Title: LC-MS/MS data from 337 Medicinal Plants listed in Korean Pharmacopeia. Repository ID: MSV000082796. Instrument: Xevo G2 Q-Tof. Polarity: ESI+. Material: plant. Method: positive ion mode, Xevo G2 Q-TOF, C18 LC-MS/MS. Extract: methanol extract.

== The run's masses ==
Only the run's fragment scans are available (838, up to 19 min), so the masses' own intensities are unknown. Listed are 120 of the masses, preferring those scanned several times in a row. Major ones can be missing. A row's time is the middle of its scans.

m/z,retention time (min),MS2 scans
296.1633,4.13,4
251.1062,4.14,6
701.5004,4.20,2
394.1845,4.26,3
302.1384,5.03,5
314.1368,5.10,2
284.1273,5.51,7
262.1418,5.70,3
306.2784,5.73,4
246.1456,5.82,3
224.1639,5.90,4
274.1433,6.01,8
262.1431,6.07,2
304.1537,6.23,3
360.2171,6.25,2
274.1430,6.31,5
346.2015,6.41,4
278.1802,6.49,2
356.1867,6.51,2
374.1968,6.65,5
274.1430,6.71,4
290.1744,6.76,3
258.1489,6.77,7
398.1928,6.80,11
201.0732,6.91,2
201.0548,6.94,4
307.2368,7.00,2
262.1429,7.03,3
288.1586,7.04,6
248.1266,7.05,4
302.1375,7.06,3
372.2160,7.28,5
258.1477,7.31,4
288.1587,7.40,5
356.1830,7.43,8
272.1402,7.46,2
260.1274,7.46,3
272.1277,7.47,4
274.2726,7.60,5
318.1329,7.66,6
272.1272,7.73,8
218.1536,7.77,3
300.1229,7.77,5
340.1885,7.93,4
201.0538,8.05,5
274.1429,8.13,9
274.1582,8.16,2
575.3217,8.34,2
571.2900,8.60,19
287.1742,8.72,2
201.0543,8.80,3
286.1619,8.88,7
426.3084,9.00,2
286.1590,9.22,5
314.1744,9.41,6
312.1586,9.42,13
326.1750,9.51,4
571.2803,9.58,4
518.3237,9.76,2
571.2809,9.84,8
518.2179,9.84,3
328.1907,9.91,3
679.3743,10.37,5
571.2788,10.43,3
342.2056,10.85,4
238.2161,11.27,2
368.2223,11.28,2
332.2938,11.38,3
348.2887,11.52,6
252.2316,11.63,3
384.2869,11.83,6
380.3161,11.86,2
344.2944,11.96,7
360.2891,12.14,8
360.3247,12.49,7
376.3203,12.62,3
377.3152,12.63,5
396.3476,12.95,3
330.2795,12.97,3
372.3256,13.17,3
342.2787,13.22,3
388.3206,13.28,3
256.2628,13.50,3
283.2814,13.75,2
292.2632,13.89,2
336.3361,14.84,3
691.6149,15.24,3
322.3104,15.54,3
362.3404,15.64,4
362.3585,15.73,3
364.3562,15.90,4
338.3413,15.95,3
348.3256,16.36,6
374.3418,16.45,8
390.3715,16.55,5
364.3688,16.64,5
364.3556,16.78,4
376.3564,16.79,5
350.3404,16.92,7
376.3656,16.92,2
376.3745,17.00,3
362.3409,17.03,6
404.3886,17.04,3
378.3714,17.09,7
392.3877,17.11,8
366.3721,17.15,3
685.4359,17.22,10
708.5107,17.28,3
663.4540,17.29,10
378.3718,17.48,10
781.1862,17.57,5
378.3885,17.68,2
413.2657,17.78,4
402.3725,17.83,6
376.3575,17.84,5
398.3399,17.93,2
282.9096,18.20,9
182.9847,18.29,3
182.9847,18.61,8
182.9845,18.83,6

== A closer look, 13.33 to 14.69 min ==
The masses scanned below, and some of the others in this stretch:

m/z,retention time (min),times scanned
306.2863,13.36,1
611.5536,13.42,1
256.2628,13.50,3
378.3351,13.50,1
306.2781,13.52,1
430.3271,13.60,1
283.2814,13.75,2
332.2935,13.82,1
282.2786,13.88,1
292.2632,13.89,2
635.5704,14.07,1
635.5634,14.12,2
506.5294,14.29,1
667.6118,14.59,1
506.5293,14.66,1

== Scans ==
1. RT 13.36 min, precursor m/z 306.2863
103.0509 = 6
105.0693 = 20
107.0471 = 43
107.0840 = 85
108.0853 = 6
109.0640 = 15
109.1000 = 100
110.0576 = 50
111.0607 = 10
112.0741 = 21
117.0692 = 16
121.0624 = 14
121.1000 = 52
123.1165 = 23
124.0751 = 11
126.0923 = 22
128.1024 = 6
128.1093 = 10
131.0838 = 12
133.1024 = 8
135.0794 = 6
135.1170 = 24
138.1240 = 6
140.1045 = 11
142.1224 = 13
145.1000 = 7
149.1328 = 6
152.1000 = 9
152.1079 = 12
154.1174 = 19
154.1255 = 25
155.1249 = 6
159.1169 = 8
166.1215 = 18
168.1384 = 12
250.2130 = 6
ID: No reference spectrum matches. Formula: undetermined. Small ions: 105.0693 C8H9+.

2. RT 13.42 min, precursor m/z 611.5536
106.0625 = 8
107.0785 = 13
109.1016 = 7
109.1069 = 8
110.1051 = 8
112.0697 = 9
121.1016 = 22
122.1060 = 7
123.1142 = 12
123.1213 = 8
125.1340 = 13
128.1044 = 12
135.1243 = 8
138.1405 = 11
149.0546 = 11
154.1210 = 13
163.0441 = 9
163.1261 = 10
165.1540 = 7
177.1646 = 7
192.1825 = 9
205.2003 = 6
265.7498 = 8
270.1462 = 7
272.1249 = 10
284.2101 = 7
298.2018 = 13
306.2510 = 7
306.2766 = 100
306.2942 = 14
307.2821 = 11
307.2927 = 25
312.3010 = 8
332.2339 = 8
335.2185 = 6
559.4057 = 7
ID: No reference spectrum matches. Formula: undetermined. Small ions: 121.1016 C9H13+, 109.1016 C8H13+.

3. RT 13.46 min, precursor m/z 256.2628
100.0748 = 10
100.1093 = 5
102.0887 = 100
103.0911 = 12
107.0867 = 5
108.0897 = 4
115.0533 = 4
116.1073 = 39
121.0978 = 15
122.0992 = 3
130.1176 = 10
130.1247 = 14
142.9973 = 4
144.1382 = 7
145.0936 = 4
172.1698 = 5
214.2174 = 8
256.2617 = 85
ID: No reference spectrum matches. Formula: undetermined. Small ions: 144.1382 C8H18NO+, 116.1073 C6H14NO+.

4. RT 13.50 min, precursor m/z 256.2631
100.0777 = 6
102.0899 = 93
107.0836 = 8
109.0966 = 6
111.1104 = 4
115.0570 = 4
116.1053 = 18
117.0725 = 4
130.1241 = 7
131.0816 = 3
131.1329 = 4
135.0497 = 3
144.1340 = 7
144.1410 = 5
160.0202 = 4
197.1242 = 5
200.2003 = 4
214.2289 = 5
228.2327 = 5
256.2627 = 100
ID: C16H34NO+; most likely C16H33NO as [M+H]+. No structure assigned. A better scan would help confirm this. Estimated probability 0.70.
Assigned peaks:
102.0899 C5H12NO+ (loss of C11H22)
107.0836 C8H11+
116.1053 C6H14NO+ (loss of C10H20)
200.2003 C12H26NO+ (loss of C4H8)
228.2327 C14H30NO+ (loss of C2H4)
256.2627 C16H34NO+ (precursor)
Ranked candidates for C16H33NO [M+H]+:
N,N-dimethyltetradecanamide, CCCCCCCCCCCCCC(=O)N(C)C: 0.25
not listed: 0.75

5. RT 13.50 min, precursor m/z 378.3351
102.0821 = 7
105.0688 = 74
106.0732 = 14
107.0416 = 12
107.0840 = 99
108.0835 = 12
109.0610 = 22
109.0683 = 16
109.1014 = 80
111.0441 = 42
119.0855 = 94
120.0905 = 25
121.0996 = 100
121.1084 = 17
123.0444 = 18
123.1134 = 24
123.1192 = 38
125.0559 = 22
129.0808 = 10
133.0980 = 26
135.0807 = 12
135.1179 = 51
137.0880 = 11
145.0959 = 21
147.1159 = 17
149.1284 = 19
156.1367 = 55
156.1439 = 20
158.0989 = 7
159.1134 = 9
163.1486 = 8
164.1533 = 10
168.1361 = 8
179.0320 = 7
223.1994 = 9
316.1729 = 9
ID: Composition C24H44NO2+; not identified further. Estimated probability 0.94.
Assigned peaks:
105.0688 C8H9+
107.0840 C8H11+
109.1014 C8H13+
111.0441 C6H7O2+
119.0855 C9H11+
121.0996 C9H13+
123.0444 C7H7O2+
135.0807 C9H11O+
147.1159 C11H15+
156.1367 C9H18NO+
163.1486 C12H19+
168.1361 C10H18NO+

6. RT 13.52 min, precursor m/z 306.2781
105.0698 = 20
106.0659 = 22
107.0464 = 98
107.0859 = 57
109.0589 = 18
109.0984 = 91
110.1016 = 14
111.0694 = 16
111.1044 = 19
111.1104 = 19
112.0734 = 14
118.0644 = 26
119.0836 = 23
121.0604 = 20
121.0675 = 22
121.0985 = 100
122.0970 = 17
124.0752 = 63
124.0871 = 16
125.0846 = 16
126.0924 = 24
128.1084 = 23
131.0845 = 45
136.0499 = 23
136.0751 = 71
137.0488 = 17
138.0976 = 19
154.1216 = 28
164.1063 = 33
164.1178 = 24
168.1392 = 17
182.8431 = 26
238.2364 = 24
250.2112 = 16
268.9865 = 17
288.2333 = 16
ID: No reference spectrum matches. Formula: undetermined. Small ions: 122.0970 C8H12N+, 107.0859 C8H11+, 105.0698 C8H9+.

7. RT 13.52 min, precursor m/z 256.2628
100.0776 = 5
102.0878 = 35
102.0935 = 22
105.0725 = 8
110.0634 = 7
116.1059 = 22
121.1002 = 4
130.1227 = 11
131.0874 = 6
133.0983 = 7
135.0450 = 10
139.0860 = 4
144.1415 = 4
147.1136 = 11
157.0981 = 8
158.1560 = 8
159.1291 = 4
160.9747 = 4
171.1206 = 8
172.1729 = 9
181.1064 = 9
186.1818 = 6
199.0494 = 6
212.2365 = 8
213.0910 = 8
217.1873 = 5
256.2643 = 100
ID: C16H34NO+; most likely C16H33NO as [M+H]+. No structure assigned.

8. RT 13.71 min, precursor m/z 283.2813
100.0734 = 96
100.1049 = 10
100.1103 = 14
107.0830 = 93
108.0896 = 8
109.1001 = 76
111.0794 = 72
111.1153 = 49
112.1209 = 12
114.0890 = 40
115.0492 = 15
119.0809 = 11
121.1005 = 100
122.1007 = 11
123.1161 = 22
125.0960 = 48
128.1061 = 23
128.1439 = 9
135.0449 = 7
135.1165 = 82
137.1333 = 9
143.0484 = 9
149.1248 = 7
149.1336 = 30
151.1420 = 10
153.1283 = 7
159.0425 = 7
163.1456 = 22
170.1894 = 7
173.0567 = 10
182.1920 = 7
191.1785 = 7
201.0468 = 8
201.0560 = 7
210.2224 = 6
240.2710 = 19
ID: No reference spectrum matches. Formula: undetermined.

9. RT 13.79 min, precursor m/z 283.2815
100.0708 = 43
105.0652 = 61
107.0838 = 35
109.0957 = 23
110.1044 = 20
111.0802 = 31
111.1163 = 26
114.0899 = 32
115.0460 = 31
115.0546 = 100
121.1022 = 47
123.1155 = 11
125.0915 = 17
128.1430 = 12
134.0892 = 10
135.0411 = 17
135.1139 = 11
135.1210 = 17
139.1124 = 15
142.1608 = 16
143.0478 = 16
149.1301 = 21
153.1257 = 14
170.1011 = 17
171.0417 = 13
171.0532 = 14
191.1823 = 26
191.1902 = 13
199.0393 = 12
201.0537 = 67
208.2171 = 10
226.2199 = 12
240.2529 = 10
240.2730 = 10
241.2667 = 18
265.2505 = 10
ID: Ion formula probably C18H36NO+. The selected precursor is its M+1 isotope peak.

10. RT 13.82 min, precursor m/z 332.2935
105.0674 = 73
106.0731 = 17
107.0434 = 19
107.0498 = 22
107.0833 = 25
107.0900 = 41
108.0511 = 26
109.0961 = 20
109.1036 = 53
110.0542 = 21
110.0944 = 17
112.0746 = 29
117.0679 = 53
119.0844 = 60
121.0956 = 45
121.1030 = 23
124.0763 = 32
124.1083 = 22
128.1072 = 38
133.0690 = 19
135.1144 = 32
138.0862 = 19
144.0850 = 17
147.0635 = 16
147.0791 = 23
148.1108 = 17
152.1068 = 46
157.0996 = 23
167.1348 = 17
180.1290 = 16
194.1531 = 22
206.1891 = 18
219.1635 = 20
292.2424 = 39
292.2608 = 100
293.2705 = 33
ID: Ion formula probably C22H38NO+. Much of the strong signal is not assigned to this ion.

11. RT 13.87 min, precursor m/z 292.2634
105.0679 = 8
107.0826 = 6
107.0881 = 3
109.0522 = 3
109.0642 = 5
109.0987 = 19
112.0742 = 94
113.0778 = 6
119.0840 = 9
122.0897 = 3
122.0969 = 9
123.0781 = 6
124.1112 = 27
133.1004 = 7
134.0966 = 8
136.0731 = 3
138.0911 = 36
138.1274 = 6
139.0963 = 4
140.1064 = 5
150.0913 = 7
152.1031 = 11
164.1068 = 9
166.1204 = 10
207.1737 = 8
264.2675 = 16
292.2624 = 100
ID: C19H34NO+; most likely C19H33NO as [M+H]+. No structure assigned. Estimated probability 0.83.
Assigned peaks:
105.0679 C8H9+ (loss of C11H25NO)
109.0642 C7H9O+ (loss of C12H25N)
112.0742 C6H10NO+ (loss of C13H24)
119.0840 C9H11+ (loss of C10H23NO)
122.0969 C8H12N+ (loss of C11H22O)
124.1112 C8H14N+ (loss of C11H20O)
133.1004 C10H13+ (loss of C9H21NO)
134.0966 C9H12N+ (loss of C10H22O)
138.0911 C8H12NO+ (loss of C11H22)
138.1274 C9H16N+ (loss of C10H18O)
140.1064 C8H14NO+ (loss of C11H20)
150.0913 C9H12NO+ (loss of C10H22)
164.1068 C10H14NO+ (loss of C9H20)
166.1204 C10H16NO+ (loss of C9H18)
207.1737 C14H23O+ (loss of C5H11N)
264.2675 C18H34N+ (loss of CO)
292.2624 C19H34NO+ (precursor)

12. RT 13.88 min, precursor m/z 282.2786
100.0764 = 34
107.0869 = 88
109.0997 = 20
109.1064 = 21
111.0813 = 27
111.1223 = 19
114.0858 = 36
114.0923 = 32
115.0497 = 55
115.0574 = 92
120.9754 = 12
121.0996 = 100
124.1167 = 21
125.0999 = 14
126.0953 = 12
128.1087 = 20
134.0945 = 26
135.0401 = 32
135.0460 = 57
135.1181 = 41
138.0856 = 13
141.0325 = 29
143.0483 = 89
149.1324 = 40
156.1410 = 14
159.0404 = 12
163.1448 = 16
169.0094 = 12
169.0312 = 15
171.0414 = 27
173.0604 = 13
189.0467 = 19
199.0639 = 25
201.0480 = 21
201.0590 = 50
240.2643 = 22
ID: Ion formula probably C18H36NO+. Much of the strong signal is not assigned to this ion.

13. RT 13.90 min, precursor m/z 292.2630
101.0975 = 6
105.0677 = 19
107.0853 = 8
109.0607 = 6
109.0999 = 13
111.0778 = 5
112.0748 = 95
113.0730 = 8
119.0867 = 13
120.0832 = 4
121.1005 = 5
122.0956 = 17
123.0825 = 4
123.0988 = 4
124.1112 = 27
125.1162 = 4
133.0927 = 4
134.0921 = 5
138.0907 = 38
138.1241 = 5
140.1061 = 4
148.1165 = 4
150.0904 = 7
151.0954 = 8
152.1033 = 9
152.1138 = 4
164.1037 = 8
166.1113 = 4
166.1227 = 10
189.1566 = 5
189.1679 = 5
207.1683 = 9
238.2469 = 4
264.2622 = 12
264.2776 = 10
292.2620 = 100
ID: C19H34NO+; most likely C19H33NO as [M+H]+. No structure assigned. Estimated probability 0.83.
Assigned peaks:
107.0853 C8H11+ (loss of C11H23NO)
109.0999 C8H13+ (loss of C11H21NO)
112.0748 C6H10NO+ (loss of C13H24)
121.1005 C9H13+ (loss of C10H21NO)
122.0956 C8H12N+ (loss of C11H22O)
124.1112 C8H14N+ (loss of C11H20O)
138.0907 C8H12NO+ (loss of C11H22)
150.0904 C9H12NO+ (loss of C10H22)
166.1227 C10H16NO+ (loss of C9H18)
292.2620 C19H34NO+ (precursor)

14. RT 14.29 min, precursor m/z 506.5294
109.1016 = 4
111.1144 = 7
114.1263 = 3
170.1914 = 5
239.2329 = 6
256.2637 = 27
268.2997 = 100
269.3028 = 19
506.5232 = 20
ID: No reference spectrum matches. Candidate ion formulas, none certain: C34H68NO+ 0.71. Assuming C34H68NO+: assigned product ions: 268.2997 C18H38N+, 256.2637 C16H34NO+.

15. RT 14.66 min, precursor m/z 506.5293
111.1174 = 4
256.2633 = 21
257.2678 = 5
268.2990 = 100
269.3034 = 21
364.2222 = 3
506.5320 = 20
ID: C34H68NO+; most likely C34H67NO as [M+H]+. No structure assigned. Estimated probability 0.97. Likely class: Fatty Acyls.
Assigned peaks:
111.1174 C8H15+
256.2633 C16H34NO+
268.2990 C18H38N+
506.5320 C34H68NO+ (precursor)
Ranked candidates for C34H67NO [M+H]+:
N-[(Z)-octadec-9-enyl]hexadecanamide, CCCCCCCCC=CCCCCCCCCNC(=O)CCCCCCCCCCCCCCC: 0.51
not listed: 0.49

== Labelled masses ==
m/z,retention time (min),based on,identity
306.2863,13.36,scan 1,no label
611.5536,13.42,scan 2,no label
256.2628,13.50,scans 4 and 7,probably C16H33NO [M+H]+
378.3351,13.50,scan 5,C24H44NO2+
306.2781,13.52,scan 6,no label
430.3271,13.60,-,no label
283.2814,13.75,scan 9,perhaps an isotope peak of C18H36NO+
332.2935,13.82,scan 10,tentatively C22H38NO+ (the spectrum may be mixed)
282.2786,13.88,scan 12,tentatively C18H36NO+ (the spectrum may be mixed)
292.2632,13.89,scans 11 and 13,probably C19H33NO [M+H]+
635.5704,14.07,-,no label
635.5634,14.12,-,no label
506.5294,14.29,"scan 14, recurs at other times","no label (perhaps background, or a peak's tail)"
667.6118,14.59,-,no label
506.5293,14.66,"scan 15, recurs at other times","probably C34H67NO [M+H]+ (perhaps background, or a peak's tail)"